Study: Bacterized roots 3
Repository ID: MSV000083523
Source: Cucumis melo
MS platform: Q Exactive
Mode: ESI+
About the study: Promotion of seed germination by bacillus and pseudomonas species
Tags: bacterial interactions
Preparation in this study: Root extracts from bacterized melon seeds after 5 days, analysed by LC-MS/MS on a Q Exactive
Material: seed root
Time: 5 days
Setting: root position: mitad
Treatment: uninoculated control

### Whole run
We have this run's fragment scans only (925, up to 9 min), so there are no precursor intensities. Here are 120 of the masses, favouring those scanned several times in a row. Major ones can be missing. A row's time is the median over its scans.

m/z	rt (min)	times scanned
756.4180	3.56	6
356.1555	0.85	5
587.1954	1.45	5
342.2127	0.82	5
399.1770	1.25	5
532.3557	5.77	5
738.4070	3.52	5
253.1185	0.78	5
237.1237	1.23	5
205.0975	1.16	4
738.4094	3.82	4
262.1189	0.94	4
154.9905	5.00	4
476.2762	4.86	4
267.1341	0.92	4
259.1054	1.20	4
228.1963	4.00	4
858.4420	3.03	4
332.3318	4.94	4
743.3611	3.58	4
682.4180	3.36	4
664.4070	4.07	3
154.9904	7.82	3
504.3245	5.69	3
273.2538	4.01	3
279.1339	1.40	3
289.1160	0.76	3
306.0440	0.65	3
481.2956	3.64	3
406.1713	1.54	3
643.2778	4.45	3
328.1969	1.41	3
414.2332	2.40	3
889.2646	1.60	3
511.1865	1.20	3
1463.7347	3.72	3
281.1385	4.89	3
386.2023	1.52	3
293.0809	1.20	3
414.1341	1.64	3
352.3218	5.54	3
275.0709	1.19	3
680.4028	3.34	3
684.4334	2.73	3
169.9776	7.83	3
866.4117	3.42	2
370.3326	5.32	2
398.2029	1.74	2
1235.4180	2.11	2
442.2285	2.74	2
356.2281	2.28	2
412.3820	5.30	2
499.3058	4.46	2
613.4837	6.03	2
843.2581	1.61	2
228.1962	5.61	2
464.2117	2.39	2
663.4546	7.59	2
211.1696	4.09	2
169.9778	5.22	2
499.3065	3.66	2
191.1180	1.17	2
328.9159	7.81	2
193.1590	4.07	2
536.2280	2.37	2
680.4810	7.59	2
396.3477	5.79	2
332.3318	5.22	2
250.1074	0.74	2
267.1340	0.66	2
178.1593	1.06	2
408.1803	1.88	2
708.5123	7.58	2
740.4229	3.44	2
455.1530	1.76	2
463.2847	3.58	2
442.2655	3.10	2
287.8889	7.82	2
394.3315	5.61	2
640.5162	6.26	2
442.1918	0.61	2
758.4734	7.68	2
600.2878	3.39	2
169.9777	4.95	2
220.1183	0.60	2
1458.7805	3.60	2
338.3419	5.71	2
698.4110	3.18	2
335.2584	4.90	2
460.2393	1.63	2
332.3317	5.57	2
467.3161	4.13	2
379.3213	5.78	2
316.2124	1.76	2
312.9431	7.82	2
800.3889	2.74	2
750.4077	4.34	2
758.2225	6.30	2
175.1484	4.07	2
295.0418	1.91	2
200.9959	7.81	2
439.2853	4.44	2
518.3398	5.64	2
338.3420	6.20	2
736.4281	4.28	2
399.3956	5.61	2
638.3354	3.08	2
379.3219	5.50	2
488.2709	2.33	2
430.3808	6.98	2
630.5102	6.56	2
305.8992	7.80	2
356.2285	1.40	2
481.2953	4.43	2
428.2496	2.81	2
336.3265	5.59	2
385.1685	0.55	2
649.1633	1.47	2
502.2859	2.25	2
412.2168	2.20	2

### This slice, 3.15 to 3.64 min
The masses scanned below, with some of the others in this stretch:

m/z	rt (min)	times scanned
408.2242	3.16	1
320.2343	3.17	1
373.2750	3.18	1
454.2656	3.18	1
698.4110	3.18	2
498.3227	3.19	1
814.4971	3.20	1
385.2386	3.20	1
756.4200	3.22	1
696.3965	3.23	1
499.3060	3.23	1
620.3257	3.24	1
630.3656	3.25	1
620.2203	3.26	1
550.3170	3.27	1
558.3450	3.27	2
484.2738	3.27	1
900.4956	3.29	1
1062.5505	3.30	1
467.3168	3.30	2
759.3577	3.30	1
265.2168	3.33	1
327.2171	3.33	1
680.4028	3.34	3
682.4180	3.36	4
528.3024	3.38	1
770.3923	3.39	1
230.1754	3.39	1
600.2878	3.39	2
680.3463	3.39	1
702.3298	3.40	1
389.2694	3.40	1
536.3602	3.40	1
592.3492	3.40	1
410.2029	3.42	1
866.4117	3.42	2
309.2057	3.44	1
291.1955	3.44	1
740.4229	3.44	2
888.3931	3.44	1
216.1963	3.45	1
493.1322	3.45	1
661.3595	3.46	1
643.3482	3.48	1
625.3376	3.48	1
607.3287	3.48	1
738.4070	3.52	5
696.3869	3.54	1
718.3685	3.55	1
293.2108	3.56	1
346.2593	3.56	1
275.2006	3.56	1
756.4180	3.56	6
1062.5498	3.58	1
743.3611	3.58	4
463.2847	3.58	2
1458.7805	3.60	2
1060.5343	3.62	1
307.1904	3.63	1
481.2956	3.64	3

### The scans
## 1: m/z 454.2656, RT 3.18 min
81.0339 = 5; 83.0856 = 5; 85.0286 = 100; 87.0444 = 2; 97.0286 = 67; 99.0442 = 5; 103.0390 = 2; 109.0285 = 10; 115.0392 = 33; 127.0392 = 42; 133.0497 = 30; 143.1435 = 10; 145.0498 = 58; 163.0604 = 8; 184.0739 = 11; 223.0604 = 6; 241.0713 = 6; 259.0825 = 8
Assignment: Ion C20H40NO10+, likely [M+NH4]+ of C20H36O10; structure open. (p = 0.99).
Assigned peaks: 81.0339: C5H5O+; 83.0856: C6H11+; 85.0286: C4H5O2+; 97.0286: C5H5O2+; 99.0442: C5H7O2+; 109.0285: C6H5O2+; 115.0392: C5H7O3+; 127.0392: C6H7O3+; 133.0497: C5H9O4+; 143.1435: C9H19O+; 145.0498: C6H9O4+; 163.0604: C6H11O5+; 223.0604: C11H11O5+; 241.0713: C11H13O6+

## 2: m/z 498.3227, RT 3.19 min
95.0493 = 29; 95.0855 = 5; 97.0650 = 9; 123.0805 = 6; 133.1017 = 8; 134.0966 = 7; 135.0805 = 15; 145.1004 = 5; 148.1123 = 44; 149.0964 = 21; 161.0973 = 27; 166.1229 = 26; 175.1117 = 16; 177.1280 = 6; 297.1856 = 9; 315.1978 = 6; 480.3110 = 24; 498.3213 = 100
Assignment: Tentative composition C30H44NO5+. Another ion of the same compound would help confirm this. (p = 0.79).
Assigned peaks: 95.0493: C6H7O+; 95.0855: C7H11+; 97.0650: C6H9O+; 123.0805: C8H11O+; 133.1017: C10H13+; 134.0966: C9H12N+; 135.0805: C9H11O+; 145.1004: C11H13+; 148.1123: C10H14N+; 149.0964: C10H13O+; 166.1229: C10H16NO+; 175.1117: C12H15O+; 177.1280: C12H17O+; 297.1856: C20H25O2+; 480.3110: C30H42NO4+ (loss of H2O); 498.3213: C30H44NO5+ precursor

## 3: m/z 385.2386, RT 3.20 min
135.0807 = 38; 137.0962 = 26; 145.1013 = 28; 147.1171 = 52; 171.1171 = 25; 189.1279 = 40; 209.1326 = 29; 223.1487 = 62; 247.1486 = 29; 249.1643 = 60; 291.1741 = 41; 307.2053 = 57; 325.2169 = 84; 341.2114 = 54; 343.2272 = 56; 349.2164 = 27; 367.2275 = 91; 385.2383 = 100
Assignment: Composition C24H33O4+; not identified further. (p = 1.00). Likely class: Steroids and steroid derivatives. May be an in-source fragment.
Assigned peaks: 135.0807: C9H11O+; 137.0962: C9H13O+; 145.1013: C11H13+; 147.1171: C11H15+; 171.1171: C13H15+; 189.1279: C13H17O+ (loss of C11H16O3); 209.1326: C16H17+ (loss of C8H16O4); 223.1487: C17H19+ (loss of C7H14O4); 249.1643: C19H21+ (loss of C5H12O4); 291.1741: C21H23O+; 307.2053: C22H27O+ (loss of C2H6O3); 325.2169: C22H29O2+ (loss of C2H4O2); 341.2114: C22H29O3+ (loss of C2H4O); 343.2272: C22H31O3+ (loss of C2H2O); 349.2164: C24H29O2+ (loss of 2 H2O); 367.2275: C24H31O3+ (loss of H2O); 385.2383: C24H33O4+ precursor

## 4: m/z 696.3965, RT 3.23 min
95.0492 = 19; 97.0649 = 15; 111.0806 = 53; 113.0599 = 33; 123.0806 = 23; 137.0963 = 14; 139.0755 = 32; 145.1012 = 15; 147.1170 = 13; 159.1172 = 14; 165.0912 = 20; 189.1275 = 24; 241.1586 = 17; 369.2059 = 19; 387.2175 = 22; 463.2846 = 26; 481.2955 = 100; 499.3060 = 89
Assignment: Formula C36H54O12, ion [M+NH4]+. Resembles arvenin III (CC(C)(O)C=CC(=O)C(C)(O)C1C(O)CC2(C)C3CC=C4C(CC(OC5OC(CO)C(O)C(O)C5O)C(=O)C4(C)C)C3(C)C(=O)CC12C) but not peak for peak; possibly an isomer. Class: Steroids and steroid derivatives.
Assigned peaks: 95.0492: C6H7O+; 97.0649: C6H9O+; 111.0806: C7H11O+; 113.0599: C6H9O2+; 123.0806: C8H11O+; 137.0963: C9H13O+; 139.0755: C8H11O2+; 145.1012: C11H13+; 147.1170: C11H15+; 159.1172: C12H15+; 189.1275: C13H17O+; 241.1586: C17H21O+; 369.2059: C23H29O4+; 387.2175: C23H31O5+; 499.3060: C30H43O6+ (loss of C6H15NO6)

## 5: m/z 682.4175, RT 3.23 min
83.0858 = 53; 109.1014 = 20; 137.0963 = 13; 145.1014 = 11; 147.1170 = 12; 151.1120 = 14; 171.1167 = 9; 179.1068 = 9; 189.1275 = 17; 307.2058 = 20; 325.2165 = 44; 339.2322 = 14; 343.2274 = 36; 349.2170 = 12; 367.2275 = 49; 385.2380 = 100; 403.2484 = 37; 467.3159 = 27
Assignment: Ion C36H60NO11+, likely [M+NH4]+ of C36H56O11; structure open. (p = 0.99). Likely class: Steroids and steroid derivatives.
Assigned peaks: 83.0858: C6H11+; 109.1014: C8H13+; 137.0963: C9H13O+; 145.1014: C11H13+; 147.1170: C11H15+; 151.1120: C10H15O+; 171.1167: C13H15+; 179.1068: C11H15O2+; 189.1275: C13H17O+; 307.2058: C22H27O+; 325.2165: C22H29O2+; 339.2322: C23H31O2+; 343.2274: C22H31O3+; 349.2170: C24H29O2+; 367.2275: C24H31O3+; 385.2380: C24H33O4+; 403.2484: C24H35O5+

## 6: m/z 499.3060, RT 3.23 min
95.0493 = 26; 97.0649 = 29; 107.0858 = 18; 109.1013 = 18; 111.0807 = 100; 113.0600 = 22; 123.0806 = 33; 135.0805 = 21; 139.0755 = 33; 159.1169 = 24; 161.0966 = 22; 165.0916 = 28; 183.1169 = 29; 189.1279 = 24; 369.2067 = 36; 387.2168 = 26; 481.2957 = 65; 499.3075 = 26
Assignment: Composition C30H43O6+; not identified further. (p = 1.00). Likely class: Steroids and steroid derivatives.
Assigned peaks: 95.0493: C6H7O+; 97.0649: C6H9O+; 107.0858: C8H11+; 109.1013: C8H13+; 111.0807: C7H11O+; 113.0600: C6H9O2+; 123.0806: C8H11O+; 135.0805: C9H11O+; 139.0755: C8H11O2+; 159.1169: C12H15+; 161.0966: C11H13O+; 165.0916: C10H13O2+; 183.1169: C14H15+; 189.1279: C13H17O+; 369.2067: C23H29O4+ (loss of C7H14O2); 387.2168: C23H31O5+ (loss of C7H12O); 481.2957: C30H41O5+ (loss of H2O); 499.3075: C30H43O6+ precursor

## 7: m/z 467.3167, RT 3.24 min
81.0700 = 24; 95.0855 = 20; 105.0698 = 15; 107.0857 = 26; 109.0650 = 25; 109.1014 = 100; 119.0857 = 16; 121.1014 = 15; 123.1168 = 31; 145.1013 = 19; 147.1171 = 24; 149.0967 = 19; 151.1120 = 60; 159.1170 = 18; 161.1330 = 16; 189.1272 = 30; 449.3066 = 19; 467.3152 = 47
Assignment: Composition C30H43O4+; not identified further. May be an in-source fragment. (p = 0.97).
Assigned peaks: 81.0700: C6H9+; 95.0855: C7H11+; 105.0698: C8H9+; 107.0857: C8H11+; 109.0650: C7H9O+; 109.1014: C8H13+; 119.0857: C9H11+; 121.1014: C9H13+; 123.1168: C9H15+; 145.1013: C11H13+; 147.1171: C11H15+; 149.0967: C10H13O+; 151.1120: C10H15O+; 159.1170: C12H15+; 161.1330: C12H17+; 189.1272: C13H17O+; 449.3066: C30H41O3+ (loss of H2O); 467.3152: C30H43O4+ precursor

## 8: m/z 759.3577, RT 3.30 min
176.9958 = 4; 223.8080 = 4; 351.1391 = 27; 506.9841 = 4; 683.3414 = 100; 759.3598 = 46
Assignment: Ion C38H56NaO14+, likely [M+Na]+ of C38H56O14; structure open. (p = 0.99). Likely class: Steroids and steroid derivatives.
Assigned peaks: 351.1391: C25H19O2+; 759.3598: C38H56NaO14+ precursor

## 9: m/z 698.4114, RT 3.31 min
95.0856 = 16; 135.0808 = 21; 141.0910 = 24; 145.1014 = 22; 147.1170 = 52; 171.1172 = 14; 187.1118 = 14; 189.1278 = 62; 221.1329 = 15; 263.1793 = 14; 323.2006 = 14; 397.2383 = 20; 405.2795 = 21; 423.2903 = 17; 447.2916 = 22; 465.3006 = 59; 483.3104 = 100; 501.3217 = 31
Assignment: Composition C36H60NO12+; not identified further. (p = 0.99).
Assigned peaks: 95.0856: C7H11+; 135.0808: C9H11O+; 141.0910: C8H13O2+; 145.1014: C11H13+; 147.1170: C11H15+; 171.1172: C13H15+; 187.1118: C13H15O+; 189.1278: C13H17O+; 221.1329: C17H17+; 263.1793: C20H23+; 323.2006: C22H27O2+; 501.3217: C30H45O6+ (loss of C6H15NO6)

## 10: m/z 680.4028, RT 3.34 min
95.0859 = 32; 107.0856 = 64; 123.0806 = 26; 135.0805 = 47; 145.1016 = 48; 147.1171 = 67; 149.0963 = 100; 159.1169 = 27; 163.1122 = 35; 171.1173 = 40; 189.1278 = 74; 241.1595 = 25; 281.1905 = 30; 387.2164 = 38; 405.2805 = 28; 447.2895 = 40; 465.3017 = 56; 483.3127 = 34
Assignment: Ion C36H58NO11+, likely [M+NH4]+ of C36H54O11; structure open. (p = 0.79). Likely class: Steroids and steroid derivatives.
Assigned peaks: 95.0859: C7H11+; 107.0856: C8H11+; 123.0806: C8H11O+; 135.0805: C9H11O+; 145.1016: C11H13+; 147.1171: C11H15+; 149.0963: C10H13O+; 159.1169: C12H15+; 163.1122: C11H15O+; 171.1173: C13H15+; 189.1278: C13H17O+; 241.1595: C17H21O+; 281.1905: C20H25O+; 387.2164: C23H31O5+; 483.3127: C30H43O5+ (loss of C6H15NO6)

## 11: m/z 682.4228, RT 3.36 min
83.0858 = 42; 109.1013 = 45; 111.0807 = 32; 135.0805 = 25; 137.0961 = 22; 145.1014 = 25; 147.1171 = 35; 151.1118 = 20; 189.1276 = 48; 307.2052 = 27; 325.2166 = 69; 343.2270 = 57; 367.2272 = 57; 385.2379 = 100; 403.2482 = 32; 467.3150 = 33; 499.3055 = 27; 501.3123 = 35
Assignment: Low-mass fragments fit 151.1118 C10H15O+, 147.1171 C11H15+, 145.1014 C11H13+, 137.0961 C9H13O+, 135.0805 C9H11O+, 111.0807 C7H11O+, 109.1013 C8H13+, 83.0858 C6H11+. Formula: undetermined. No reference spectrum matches.

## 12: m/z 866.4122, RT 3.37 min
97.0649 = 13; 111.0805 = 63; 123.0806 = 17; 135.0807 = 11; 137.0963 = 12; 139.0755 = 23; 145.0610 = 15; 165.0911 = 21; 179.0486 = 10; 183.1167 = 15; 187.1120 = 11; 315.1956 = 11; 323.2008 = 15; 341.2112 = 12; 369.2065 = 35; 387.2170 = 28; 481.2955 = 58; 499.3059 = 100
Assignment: Tentative composition C42H64N3O14S+. (p = 0.61).
Candidates for C42H63N3O14S [M+H]+, with the chance of each: 0.15 CC(=O)OC(C)(C)C(CC(=O)C(C)(O)C1C(O)CC2(C)C3CC=C4C(CC(O)C(=O)C4(C)C)C3(C)C(=O)CC12C)SCC(NC(=O)CCC(N)C(=O)O)C(=O)NCC(=O)O (in silico); 0.85 other
Assigned peaks: 97.0649: C6H9O+; 111.0805: C7H11O+; 123.0806: C8H11O+; 135.0807: C9H11O+; 137.0963: C9H13O+; 139.0755: C8H11O2+; 145.0610: C5H9N2O3+; 165.0911: C10H13O2+; 183.1167: C14H15+; 187.1120: C13H15O+; 315.1956: C20H27O3+

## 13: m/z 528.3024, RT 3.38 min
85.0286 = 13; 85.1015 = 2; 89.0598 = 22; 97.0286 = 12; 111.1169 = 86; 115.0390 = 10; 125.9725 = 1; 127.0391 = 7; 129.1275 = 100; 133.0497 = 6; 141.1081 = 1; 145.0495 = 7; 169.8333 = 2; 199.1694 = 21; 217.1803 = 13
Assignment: Ion C23H46NO12+, likely [M+NH4]+ of C23H42O12; structure open. (p = 0.97). Likely class: Fatty Acyls.
Assigned peaks: 85.0286: C4H5O2+; 89.0598: C4H9O2+; 97.0286: C5H5O2+; 111.1169: C8H15+; 115.0390: C5H7O3+; 127.0391: C6H7O3+; 129.1275: C8H17O+; 133.0497: C5H9O4+; 145.0495: C6H9O4+; 199.1694: C12H23O2+; 217.1803: C12H25O3+

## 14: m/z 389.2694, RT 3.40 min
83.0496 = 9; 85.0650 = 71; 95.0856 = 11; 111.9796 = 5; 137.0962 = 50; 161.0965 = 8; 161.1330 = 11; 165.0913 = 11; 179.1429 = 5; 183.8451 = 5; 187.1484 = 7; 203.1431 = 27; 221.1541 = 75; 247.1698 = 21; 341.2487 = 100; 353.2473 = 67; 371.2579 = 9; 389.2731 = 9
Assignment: Composition C24H37O4+; not identified further. (p = 0.97).
Assigned peaks: 83.0496: C5H7O+; 85.0650: C5H9O+; 95.0856: C7H11+; 137.0962: C9H13O+; 161.0965: C11H13O+; 161.1330: C12H17+; 165.0913: C10H13O2+; 179.1429: C12H19O+; 187.1484: C14H19+; 203.1431: C14H19O+ (loss of C10H18O3); 221.1541: C14H21O2+ (loss of C10H16O2); 247.1698: C16H23O2+ (loss of C8H14O2); 341.2487: C23H33O2+ (loss of CH4O2); 353.2473: C24H33O2+ (loss of 2 H2O); 371.2579: C24H35O3+ (loss of H2O); 389.2731: C24H37O4+ precursor

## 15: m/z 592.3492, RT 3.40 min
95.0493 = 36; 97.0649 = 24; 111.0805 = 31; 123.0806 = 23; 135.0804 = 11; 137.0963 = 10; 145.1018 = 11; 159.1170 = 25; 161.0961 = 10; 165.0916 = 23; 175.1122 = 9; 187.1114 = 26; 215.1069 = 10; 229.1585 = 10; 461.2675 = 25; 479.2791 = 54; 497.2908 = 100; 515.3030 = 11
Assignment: Ion C32H50NO9+, likely [M+NH4]+ of C32H46O9; structure open. (p = 0.97). Likely class: Steroids and steroid derivatives.
Candidates for C32H46O9 [M+NH4]+, with the chance of each: 0.43 Cucurbitacin A, CC(=O)OC(C)(C)C=CC(=O)C(C)(O)C1C(O)CC2(C)C3CC=C4C(CC(O)C(=O)C4(C)C)C3(CO)C(=O)CC12C; 0.19 CC(=O)OC(C)(C)C=CC(=O)C(C)(O)C1C(O)CC2(C)C3C(O)C=C4C(CC(=O)C(O)C4(C)C)C3(C)C(=O)CC12C; 0.05 CC(=O)OC(C)(C)C(O)CC(=O)C(C)(O)C1C(O)CC2(C)C3CC=C4C(C=C(O)C(=O)C4(C)C)C3(C)C(=O)CC12C; 0.33 other
Assigned peaks: 95.0493: C6H7O+; 97.0649: C6H9O+; 111.0805: C7H11O+; 123.0806: C8H11O+; 135.0804: C9H11O+; 137.0963: C9H13O+; 145.1018: C11H13+; 159.1170: C12H15+; 161.0961: C11H13O+; 165.0916: C10H13O2+; 175.1122: C12H15O+; 187.1114: C13H15O+; 215.1069: C14H15O2+; 229.1585: C16H21O+; 461.2675: C30H37O4+; 479.2791: C30H39O5+; 497.2908: C30H41O6+; 515.3030: C30H43O7+ (loss of C2H7NO2)

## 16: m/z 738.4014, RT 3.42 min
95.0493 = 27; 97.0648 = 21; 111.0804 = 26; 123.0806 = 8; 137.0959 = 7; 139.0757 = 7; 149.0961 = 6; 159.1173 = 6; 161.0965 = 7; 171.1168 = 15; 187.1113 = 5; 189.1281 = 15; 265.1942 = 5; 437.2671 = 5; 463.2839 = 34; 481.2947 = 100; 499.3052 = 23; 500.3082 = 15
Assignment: Low-mass fragments fit 171.1168 C13H15+, 159.1173 C12H15+, 149.0961 C10H13O+, 123.0806 C8H11O+, 111.0804 C7H11O+, 97.0648 C6H9O+, 95.0493 C6H7O+. Tentative formulas, best first: C45H56NO8+ 0.32. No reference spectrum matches.

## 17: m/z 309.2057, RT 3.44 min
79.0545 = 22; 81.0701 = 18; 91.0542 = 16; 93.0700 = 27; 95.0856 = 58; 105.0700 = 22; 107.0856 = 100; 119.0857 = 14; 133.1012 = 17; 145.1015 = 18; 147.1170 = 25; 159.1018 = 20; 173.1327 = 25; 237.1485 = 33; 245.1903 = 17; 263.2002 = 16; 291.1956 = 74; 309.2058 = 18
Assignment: Composition C18H29O4+; not identified further. (p = 0.98).
Assigned peaks: 79.0545: C6H7+; 81.0701: C6H9+; 91.0542: C7H7+; 93.0700: C7H9+; 95.0856: C7H11+; 105.0700: C8H9+; 107.0856: C8H11+; 119.0857: C9H11+ (loss of C9H18O4); 133.1012: C10H13+ (loss of C8H16O4); 145.1015: C11H13+ (loss of C7H16O4); 147.1170: C11H15+ (loss of C7H14O4); 159.1018: C8H15O3+ (loss of C10H14O); 173.1327: C13H17+ (loss of C5H12O4); 237.1485: C14H21O3+ (loss of C4H8O); 245.1903: C17H25O+ (loss of CH2O2 + H2O); 263.2002: C17H27O2+ (loss of CH2O2); 291.1956: C18H27O3+ (loss of H2O); 309.2058: C18H29O4+ precursor

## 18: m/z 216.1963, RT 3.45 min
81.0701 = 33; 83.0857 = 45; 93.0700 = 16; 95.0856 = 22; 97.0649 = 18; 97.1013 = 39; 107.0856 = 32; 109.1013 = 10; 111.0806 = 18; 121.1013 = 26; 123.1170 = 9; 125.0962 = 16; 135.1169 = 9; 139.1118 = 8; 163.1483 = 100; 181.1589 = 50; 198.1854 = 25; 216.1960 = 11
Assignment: Composition C12H26NO2+; not identified further. (p = 1.00).
Assigned peaks: 81.0701: C6H9+; 83.0857: C6H11+ (loss of C6H15NO2); 93.0700: C7H9+; 95.0856: C7H11+; 97.0649: C6H9O+; 97.1013: C7H13+ (loss of C5H13NO2); 107.0856: C8H11+; 109.1013: C8H13+; 111.0806: C7H11O+; 121.1013: C9H13+; 123.1170: C9H15+; 135.1169: C10H15+; 139.1118: C9H15O+; 163.1483: C12H19+ (loss of 2 H2O + NH3); 181.1589: C12H21O+ (loss of H2O + NH3); 198.1854: C12H24NO+ (loss of H2O); 216.1960: C12H26NO2+ precursor

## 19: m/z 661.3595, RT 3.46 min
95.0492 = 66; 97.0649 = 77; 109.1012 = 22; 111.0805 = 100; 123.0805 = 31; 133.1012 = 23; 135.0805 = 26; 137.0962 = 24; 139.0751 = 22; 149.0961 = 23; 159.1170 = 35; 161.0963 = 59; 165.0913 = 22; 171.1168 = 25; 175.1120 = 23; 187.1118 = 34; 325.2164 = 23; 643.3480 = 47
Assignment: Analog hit: 3-Epi-Isocucurbitacin D | CC(C)(O)C=CC(=O)C(C)(O)C1C(O)CC2(C)C3CC=C4C(CC(=O)C(O)C4(C)C)C3(C)C(=O)CC12C | [M+H-H2O]+ | delta +162.0528 | +C6H10O5. Ion formula C36H53O11+. Suggests a hexose added (glycoside). The scaffold is a hypothesis.
Assigned peaks: 95.0492: C6H7O+; 97.0649: C6H9O+; 109.1012: C8H13+; 111.0805: C7H11O+; 123.0805: C8H11O+; 133.1012: C10H13+; 135.0805: C9H11O+; 137.0962: C9H13O+; 139.0751: C8H11O2+; 149.0961: C10H13O+; 159.1170: C12H15+; 161.0963: C11H13O+; 165.0913: C10H13O2+; 171.1168: C13H15+; 175.1120: C12H15O+; 187.1118: C13H15O+; 325.2164: C22H29O2+; 643.3480: C36H51O10+ (loss of H2O)

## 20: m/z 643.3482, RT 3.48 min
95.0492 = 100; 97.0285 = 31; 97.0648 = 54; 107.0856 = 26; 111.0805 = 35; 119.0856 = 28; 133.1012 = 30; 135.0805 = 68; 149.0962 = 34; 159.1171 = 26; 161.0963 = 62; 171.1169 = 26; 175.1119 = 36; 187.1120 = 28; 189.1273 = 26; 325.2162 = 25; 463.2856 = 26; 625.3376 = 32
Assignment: Composition C36H51O10+; not identified further. (p = 0.94). Likely class: Steroids and steroid derivatives.
Assigned peaks: 95.0492: C6H7O+; 97.0285: C5H5O2+; 97.0648: C6H9O+; 107.0856: C8H11+; 111.0805: C7H11O+; 119.0856: C9H11+; 133.1012: C10H13+; 135.0805: C9H11O+; 149.0962: C10H13O+; 159.1171: C12H15+; 161.0963: C11H13O+; 171.1169: C13H15+; 175.1119: C12H15O+; 187.1120: C13H15O+; 189.1273: C13H17O+; 325.2162: C22H29O2+; 463.2856: C30H39O4+ (loss of C6H12O6); 625.3376: C36H49O9+ (loss of H2O)

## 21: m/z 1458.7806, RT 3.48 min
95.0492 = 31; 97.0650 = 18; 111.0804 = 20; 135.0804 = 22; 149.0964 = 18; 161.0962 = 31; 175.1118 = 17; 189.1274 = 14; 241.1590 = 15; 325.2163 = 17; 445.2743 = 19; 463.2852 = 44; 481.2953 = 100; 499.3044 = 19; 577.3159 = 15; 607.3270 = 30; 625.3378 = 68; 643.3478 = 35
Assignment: [2M+NH4]+ of C38H56O13; a weak lead is Cucurbitacin B 2-O-beta-D-glucoside, CC(=O)OC(C)(C)C=CC(=O)C(C)(O)C1C(O)CC2(C)C3CC=C4C(CC(OC5OC(CO)C(O)C(O)C5O)C(=O)C4(C)C)C3(C)C(=O)CC12C or something close to it. (p = 0.56). Likely class: Steroids and steroid derivatives. Another ion of the same compound would help confirm this.
Assigned peaks: 95.0492: C6H7O+; 97.0650: C6H9O+; 111.0804: C7H11O+; 135.0804: C9H11O+; 149.0964: C10H13O+; 161.0962: C11H13O+; 175.1118: C12H15O+; 189.1274: C13H17O+; 241.1590: C17H21O+; 325.2163: C22H29O2+; 445.2743: C30H37O3+; 463.2852: C30H39O4+; 481.2953: C30H41O5+; 499.3044: C30H43O6+

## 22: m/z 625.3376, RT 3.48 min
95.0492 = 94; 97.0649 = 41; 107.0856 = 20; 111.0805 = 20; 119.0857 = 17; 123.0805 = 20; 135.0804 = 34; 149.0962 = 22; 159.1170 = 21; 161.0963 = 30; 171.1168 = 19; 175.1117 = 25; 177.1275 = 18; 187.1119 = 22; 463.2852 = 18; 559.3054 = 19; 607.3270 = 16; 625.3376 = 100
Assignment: Composition C36H49O9+; not identified further. (p = 0.91).
Assigned peaks: 95.0492: C6H7O+; 97.0649: C6H9O+; 107.0856: C8H11+; 111.0805: C7H11O+; 119.0857: C9H11+; 123.0805: C8H11O+; 135.0804: C9H11O+; 149.0962: C10H13O+; 159.1170: C12H15+; 161.0963: C11H13O+; 171.1168: C13H15+; 175.1117: C12H15O+; 177.1275: C12H17O+; 187.1119: C13H15O+; 463.2852: C30H39O4+ (loss of C6H10O5); 559.3054: C35H43O6+; 607.3270: C36H47O8+ (loss of H2O); 625.3376: C36H49O9+ precursor

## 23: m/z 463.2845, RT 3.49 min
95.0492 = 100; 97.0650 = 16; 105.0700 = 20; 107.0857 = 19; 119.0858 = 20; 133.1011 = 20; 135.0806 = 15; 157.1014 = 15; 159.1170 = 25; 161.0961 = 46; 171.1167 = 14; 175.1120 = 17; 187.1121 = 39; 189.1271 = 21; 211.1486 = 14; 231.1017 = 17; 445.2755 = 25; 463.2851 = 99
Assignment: Tentative composition C30H39O4+. (p = 0.76).
Assigned peaks: 95.0492: C6H7O+; 97.0650: C6H9O+; 105.0700: C8H9+; 107.0857: C8H11+; 119.0858: C9H11+; 133.1011: C10H13+; 135.0806: C9H11O+; 157.1014: C12H13+; 159.1170: C12H15+; 161.0961: C11H13O+; 171.1167: C13H15+; 175.1120: C12H15O+; 187.1121: C13H15O+; 189.1271: C13H17O+; 211.1486: C16H19+; 231.1017: C14H15O3+; 445.2755: C30H37O3+ (loss of H2O); 463.2851: C30H39O4+ precursor

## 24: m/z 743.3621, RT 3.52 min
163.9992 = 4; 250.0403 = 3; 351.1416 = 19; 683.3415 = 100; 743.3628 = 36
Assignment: [M+Na]+ of C38H56O13; probably Cucurbitacin B 2-O-beta-D-glucoside, CC(=O)OC(C)(C)C=CC(=O)C(C)(O)C1C(O)CC2(C)C3CC=C4C(CC(OC5OC(CO)C(O)C(O)C5O)C(=O)C4(C)C)C3(C)C(=O)CC12C or a near isomer. (p = 0.72). Likely class: Steroids and steroid derivatives.
Candidates for C38H56O13 [M+Na]+, with the chance of each: 0.19 Cucurbitacin B 2-O-beta-D-glucoside, CC(=O)OC(C)(C)C=CC(=O)C(C)(O)C1C(O)CC2(C)C3CC=C4C(CC(OC5OC(CO)C(O)C(O)C5O)C(=O)C4(C)C)C3(C)C(=O)CC12C; 0.03 CC(=O)OC(C)(C)C=CC(=O)C(C)(O)C1C(OC2OC(CO)C(O)C(O)C2O)CC2(C)C3CC=C4C(CC(O)C(=O)C4(C)C)C3(C)C(=O)CC12C; 0.78 other
Assigned peaks: 351.1416: C16H24NaO7+; 683.3415: C36H52NaO11+ (loss of C2H4O2); 743.3628: C38H56NaO13+ precursor

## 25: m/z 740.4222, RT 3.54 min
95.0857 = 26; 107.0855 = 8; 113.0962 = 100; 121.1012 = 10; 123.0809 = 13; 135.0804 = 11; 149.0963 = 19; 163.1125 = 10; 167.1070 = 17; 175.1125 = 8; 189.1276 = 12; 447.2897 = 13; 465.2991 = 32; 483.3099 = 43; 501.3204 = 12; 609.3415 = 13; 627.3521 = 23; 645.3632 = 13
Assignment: [M+NH4]+ of C38H58O13; probably Arvenin II, CC(=O)OC(C)(C)CCC(=O)C(C)(O)C1C(O)CC2(C)C3CC=C4C(CC(OC5OC(CO)C(O)C(O)C5O)C(=O)C4(C)C)C3(C)C(=O)CC12C or a near isomer. (p = 0.86). Likely class: Steroids and steroid derivatives.
Candidates for C38H58O13 [M+NH4]+, with the chance of each: 0.12 Arvenin II, CC(=O)OC(C)(C)CCC(=O)C(C)(O)C1C(O)CC2(C)C3CC=C4C(CC(OC5OC(CO)C(O)C(O)C5O)C(=O)C4(C)C)C3(C)C(=O)CC12C; 0.88 other
Assigned peaks: 95.0857: C7H11+; 107.0855: C8H11+; 113.0962: C7H13O+; 121.1012: C9H13+; 123.0809: C8H11O+; 135.0804: C9H11O+; 149.0963: C10H13O+; 163.1125: C11H15O+; 167.1070: C10H15O2+; 175.1125: C12H15O+; 189.1276: C13H17O+; 483.3099: C30H43O5+; 501.3204: C30H45O6+; 609.3415: C36H49O8+; 627.3521: C36H51O9+; 645.3632: C36H53O10+

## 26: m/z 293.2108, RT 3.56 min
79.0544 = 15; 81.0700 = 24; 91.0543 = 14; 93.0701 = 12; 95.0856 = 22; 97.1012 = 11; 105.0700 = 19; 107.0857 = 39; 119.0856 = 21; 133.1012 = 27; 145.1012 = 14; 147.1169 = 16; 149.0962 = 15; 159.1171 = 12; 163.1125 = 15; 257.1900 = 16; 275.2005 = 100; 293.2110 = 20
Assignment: Composition C18H29O3+; not identified further. (p = 1.00). Likely class: Fatty Acyls.
Assigned peaks: 79.0544: C6H7+; 81.0700: C6H9+; 91.0543: C7H7+; 93.0701: C7H9+; 95.0856: C7H11+ (loss of C11H18O3); 97.1012: C7H13+ (loss of C11H16O3); 105.0700: C8H9+ (loss of C10H20O3); 107.0857: C8H11+ (loss of C10H18O3); 119.0856: C9H11+ (loss of C9H18O3); 133.1012: C10H13+ (loss of C8H16O3); 145.1012: C11H13+ (loss of C7H16O3); 147.1169: C11H15+ (loss of C7H14O3); 149.0962: C10H13O+ (loss of C8H16O2); 159.1171: C12H15+ (loss of C6H14O3); 163.1125: C11H15O+ (loss of C7H14O2); 257.1900: C18H25O+ (loss of 2 H2O); 275.2005: C18H27O2+ (loss of H2O); 293.2110: C18H29O3+ precursor

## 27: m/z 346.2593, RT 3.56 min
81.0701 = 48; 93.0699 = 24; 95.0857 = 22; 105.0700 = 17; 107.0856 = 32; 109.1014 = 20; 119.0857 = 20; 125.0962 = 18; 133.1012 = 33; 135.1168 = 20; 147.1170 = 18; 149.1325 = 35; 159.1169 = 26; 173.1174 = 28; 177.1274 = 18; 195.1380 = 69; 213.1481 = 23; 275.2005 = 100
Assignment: Ion C18H36NO5+, likely [M+NH4]+ of C18H32O5; structure open. (p = 0.98). Likely class: Fatty Acyls.
Assigned peaks: 81.0701: C6H9+; 93.0699: C7H9+; 95.0857: C7H11+; 105.0700: C8H9+; 107.0856: C8H11+; 109.1014: C8H13+; 119.0857: C9H11+; 125.0962: C8H13O+; 133.1012: C10H13+; 135.1168: C10H15+; 147.1170: C11H15+; 149.1325: C11H17+; 159.1169: C12H15+; 173.1174: C9H17O3+ (loss of C9H19NO2); 177.1274: C12H17O+; 213.1481: C12H21O3+ (loss of C6H15NO2); 275.2005: C18H27O2+

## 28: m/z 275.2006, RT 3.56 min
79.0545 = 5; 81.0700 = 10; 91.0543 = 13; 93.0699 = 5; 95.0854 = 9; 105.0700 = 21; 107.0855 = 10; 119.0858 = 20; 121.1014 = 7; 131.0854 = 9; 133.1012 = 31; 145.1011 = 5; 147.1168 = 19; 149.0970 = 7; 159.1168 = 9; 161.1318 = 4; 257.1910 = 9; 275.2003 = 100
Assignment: Composition C18H27O2+; not identified further. (p = 1.00). Likely class: Fatty Acyls.
Assigned peaks: 79.0545: C6H7+ (loss of C12H20O2); 81.0700: C6H9+ (loss of C12H18O2); 91.0543: C7H7+ (loss of C11H20O2); 93.0699: C7H9+ (loss of C11H18O2); 95.0854: C7H11+ (loss of C11H16O2); 105.0700: C8H9+ (loss of C10H18O2); 107.0855: C8H11+ (loss of C10H16O2); 119.0858: C9H11+ (loss of C9H16O2); 121.1014: C9H13+ (loss of C9H14O2); 131.0854: C10H11+ (loss of C8H16O2); 133.1012: C10H13+ (loss of C8H14O2); 145.1011: C11H13+ (loss of C7H14O2); 147.1168: C11H15+ (loss of C7H12O2); 149.0970: C10H13O+ (loss of C8H14O); 159.1168: C12H15+ (loss of C6H12O2); 161.1318: C12H17+ (loss of C6H10O2); 257.1910: C18H25O+ (loss of H2O); 275.2003: C18H27O2+ precursor

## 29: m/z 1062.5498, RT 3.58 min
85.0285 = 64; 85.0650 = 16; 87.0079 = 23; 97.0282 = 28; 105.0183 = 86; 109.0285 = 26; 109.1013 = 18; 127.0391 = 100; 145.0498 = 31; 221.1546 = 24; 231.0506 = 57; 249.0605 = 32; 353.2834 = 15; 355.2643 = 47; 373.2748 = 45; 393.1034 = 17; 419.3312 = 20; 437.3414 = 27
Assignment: Ion C51H84NO22+, likely [M+NH4]+ of C51H80O22; structure open. (p = 0.98). Likely class: Prenol lipids.
Assigned peaks: 85.0285: C4H5O2+; 85.0650: C5H9O+; 87.0079: C3H3O3+; 97.0282: C5H5O2+; 105.0183: C3H5O4+; 109.0285: C6H5O2+; 109.1013: C8H13+; 127.0391: C6H7O3+; 145.0498: C6H9O4+; 221.1546: C14H21O2+; 231.0506: C9H11O7+; 249.0605: C9H13O8+; 353.2834: C25H37O+; 355.2643: C24H35O2+; 373.2748: C24H37O3+; 393.1034: C15H21O12+; 419.3312: C30H43O+; 437.3414: C30H45O2+

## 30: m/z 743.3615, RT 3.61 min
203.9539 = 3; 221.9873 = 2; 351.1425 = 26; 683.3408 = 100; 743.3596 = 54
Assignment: [M+Na]+ of C38H56O13; probably Cucurbitacin B 2-O-beta-D-glucoside, CC(=O)OC(C)(C)C=CC(=O)C(C)(O)C1C(O)CC2(C)C3CC=C4C(CC(OC5OC(CO)C(O)C(O)C5O)C(=O)C4(C)C)C3(C)C(=O)CC12C or a near isomer. (p = 0.85). Likely class: Steroids and steroid derivatives.
Candidates for C38H56O13 [M+Na]+, with the chance of each: 0.16 Cucurbitacin B 2-O-beta-D-glucoside, CC(=O)OC(C)(C)C=CC(=O)C(C)(O)C1C(O)CC2(C)C3CC=C4C(CC(OC5OC(CO)C(O)C(O)C5O)C(=O)C4(C)C)C3(C)C(=O)CC12C; 0.04 CC(=O)OC1CC2(C)C3CC=C4C(CC(OC5OC(CO)C(O)C(O)C5O)C(=O)C4(C)C)C3(C)C(=O)CC2(C)C1C(C)(O)C(=O)C=CC(C)(C)O (in silico); 0.80 other
Assigned peaks: 683.3408: C36H52NaO11+ (loss of C2H4O2); 743.3596: C38H56NaO13+ precursor

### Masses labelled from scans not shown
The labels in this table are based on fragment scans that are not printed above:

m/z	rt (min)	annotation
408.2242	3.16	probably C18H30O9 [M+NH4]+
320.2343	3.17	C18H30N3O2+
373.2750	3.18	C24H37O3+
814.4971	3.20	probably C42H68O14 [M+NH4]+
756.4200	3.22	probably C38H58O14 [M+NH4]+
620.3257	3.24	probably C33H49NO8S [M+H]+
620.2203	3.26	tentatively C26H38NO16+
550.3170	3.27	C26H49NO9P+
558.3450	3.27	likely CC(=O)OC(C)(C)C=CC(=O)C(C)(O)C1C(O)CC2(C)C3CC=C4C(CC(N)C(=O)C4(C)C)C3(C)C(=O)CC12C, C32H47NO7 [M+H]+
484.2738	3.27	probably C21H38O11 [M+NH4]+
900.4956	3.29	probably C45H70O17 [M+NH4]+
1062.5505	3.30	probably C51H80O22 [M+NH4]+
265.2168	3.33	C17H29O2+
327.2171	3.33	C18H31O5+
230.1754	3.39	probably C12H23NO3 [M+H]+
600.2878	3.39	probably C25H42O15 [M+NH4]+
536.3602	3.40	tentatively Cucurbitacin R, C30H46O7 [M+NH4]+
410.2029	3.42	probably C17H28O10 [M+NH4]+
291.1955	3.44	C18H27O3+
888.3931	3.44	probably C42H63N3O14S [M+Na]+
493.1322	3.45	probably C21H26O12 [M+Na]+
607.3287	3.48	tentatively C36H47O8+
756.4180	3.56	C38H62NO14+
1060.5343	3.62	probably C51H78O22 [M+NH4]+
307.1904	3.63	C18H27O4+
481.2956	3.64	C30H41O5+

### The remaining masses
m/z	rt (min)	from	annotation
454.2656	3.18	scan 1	probably C20H36O10 [M+NH4]+
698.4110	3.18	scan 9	C36H60NO12+
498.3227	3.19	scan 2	tentatively C30H44NO5+
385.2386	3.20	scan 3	C24H33O4+
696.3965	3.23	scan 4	tentatively arvenin III or an isomer, C36H54O12 [M+NH4]+
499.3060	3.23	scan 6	C30H43O6+
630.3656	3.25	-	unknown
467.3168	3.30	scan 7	C30H43O4+
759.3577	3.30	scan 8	probably C38H56O14 [M+Na]+
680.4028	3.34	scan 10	probably C36H54O11 [M+NH4]+
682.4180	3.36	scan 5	probably C36H56O11 [M+NH4]+
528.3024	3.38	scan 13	probably C23H42O12 [M+NH4]+
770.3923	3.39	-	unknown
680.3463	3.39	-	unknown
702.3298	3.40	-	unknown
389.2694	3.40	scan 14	C24H37O4+
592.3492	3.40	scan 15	probably C32H46O9 [M+NH4]+
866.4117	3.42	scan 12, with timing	probably [M+H]+ of the molecule that gives 888.3931 (C42H63N3O14S)
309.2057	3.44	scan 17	C18H29O4+
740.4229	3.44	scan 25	likely Arvenin II or an isomer, C38H58O13 [M+NH4]+
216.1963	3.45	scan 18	C12H26NO2+
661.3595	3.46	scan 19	C36H53O11+
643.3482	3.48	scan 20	C36H51O10+
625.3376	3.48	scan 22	C36H49O9+
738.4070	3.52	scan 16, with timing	probably [M+NH4]+ of the molecule that gives 743.3611 (likely Cucurbitacin B 2-O-beta-D-glucoside or an isomer)
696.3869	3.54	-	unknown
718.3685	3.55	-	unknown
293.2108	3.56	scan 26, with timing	probably [M+H-2H2O]+ of the molecule that gives 346.2593 (C18H32O5)
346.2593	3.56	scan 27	probably C18H32O5 [M+NH4]+
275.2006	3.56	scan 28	C18H27O2+
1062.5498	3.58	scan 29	probably C51H80O22 [M+NH4]+
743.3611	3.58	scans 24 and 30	likely Cucurbitacin B 2-O-beta-D-glucoside or an isomer, C38H56O13 [M+Na]+
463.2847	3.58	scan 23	tentatively C30H39O4+
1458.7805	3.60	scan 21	tentatively Cucurbitacin B 2-O-beta-D-glucoside or an isomer, C38H56O13 [2M+NH4]+

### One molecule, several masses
- At 3.44 min, 2 masses probably come from one molecule, C42H63N3O14S: 888.3931 [M+Na]+ and 866.4117 [M+H]+.
- At 3.56 min, 2 masses probably come from one molecule, C18H32O5: 346.2593 [M+NH4]+ and 293.2108 [M+H-2H2O]+.
- At 3.58 min, 2 masses probably come from one molecule, likely Cucurbitacin B 2-O-beta-D-glucoside or an isomer (C38H56O13): 743.3611 [M+Na]+ and 738.4070 [M+NH4]+.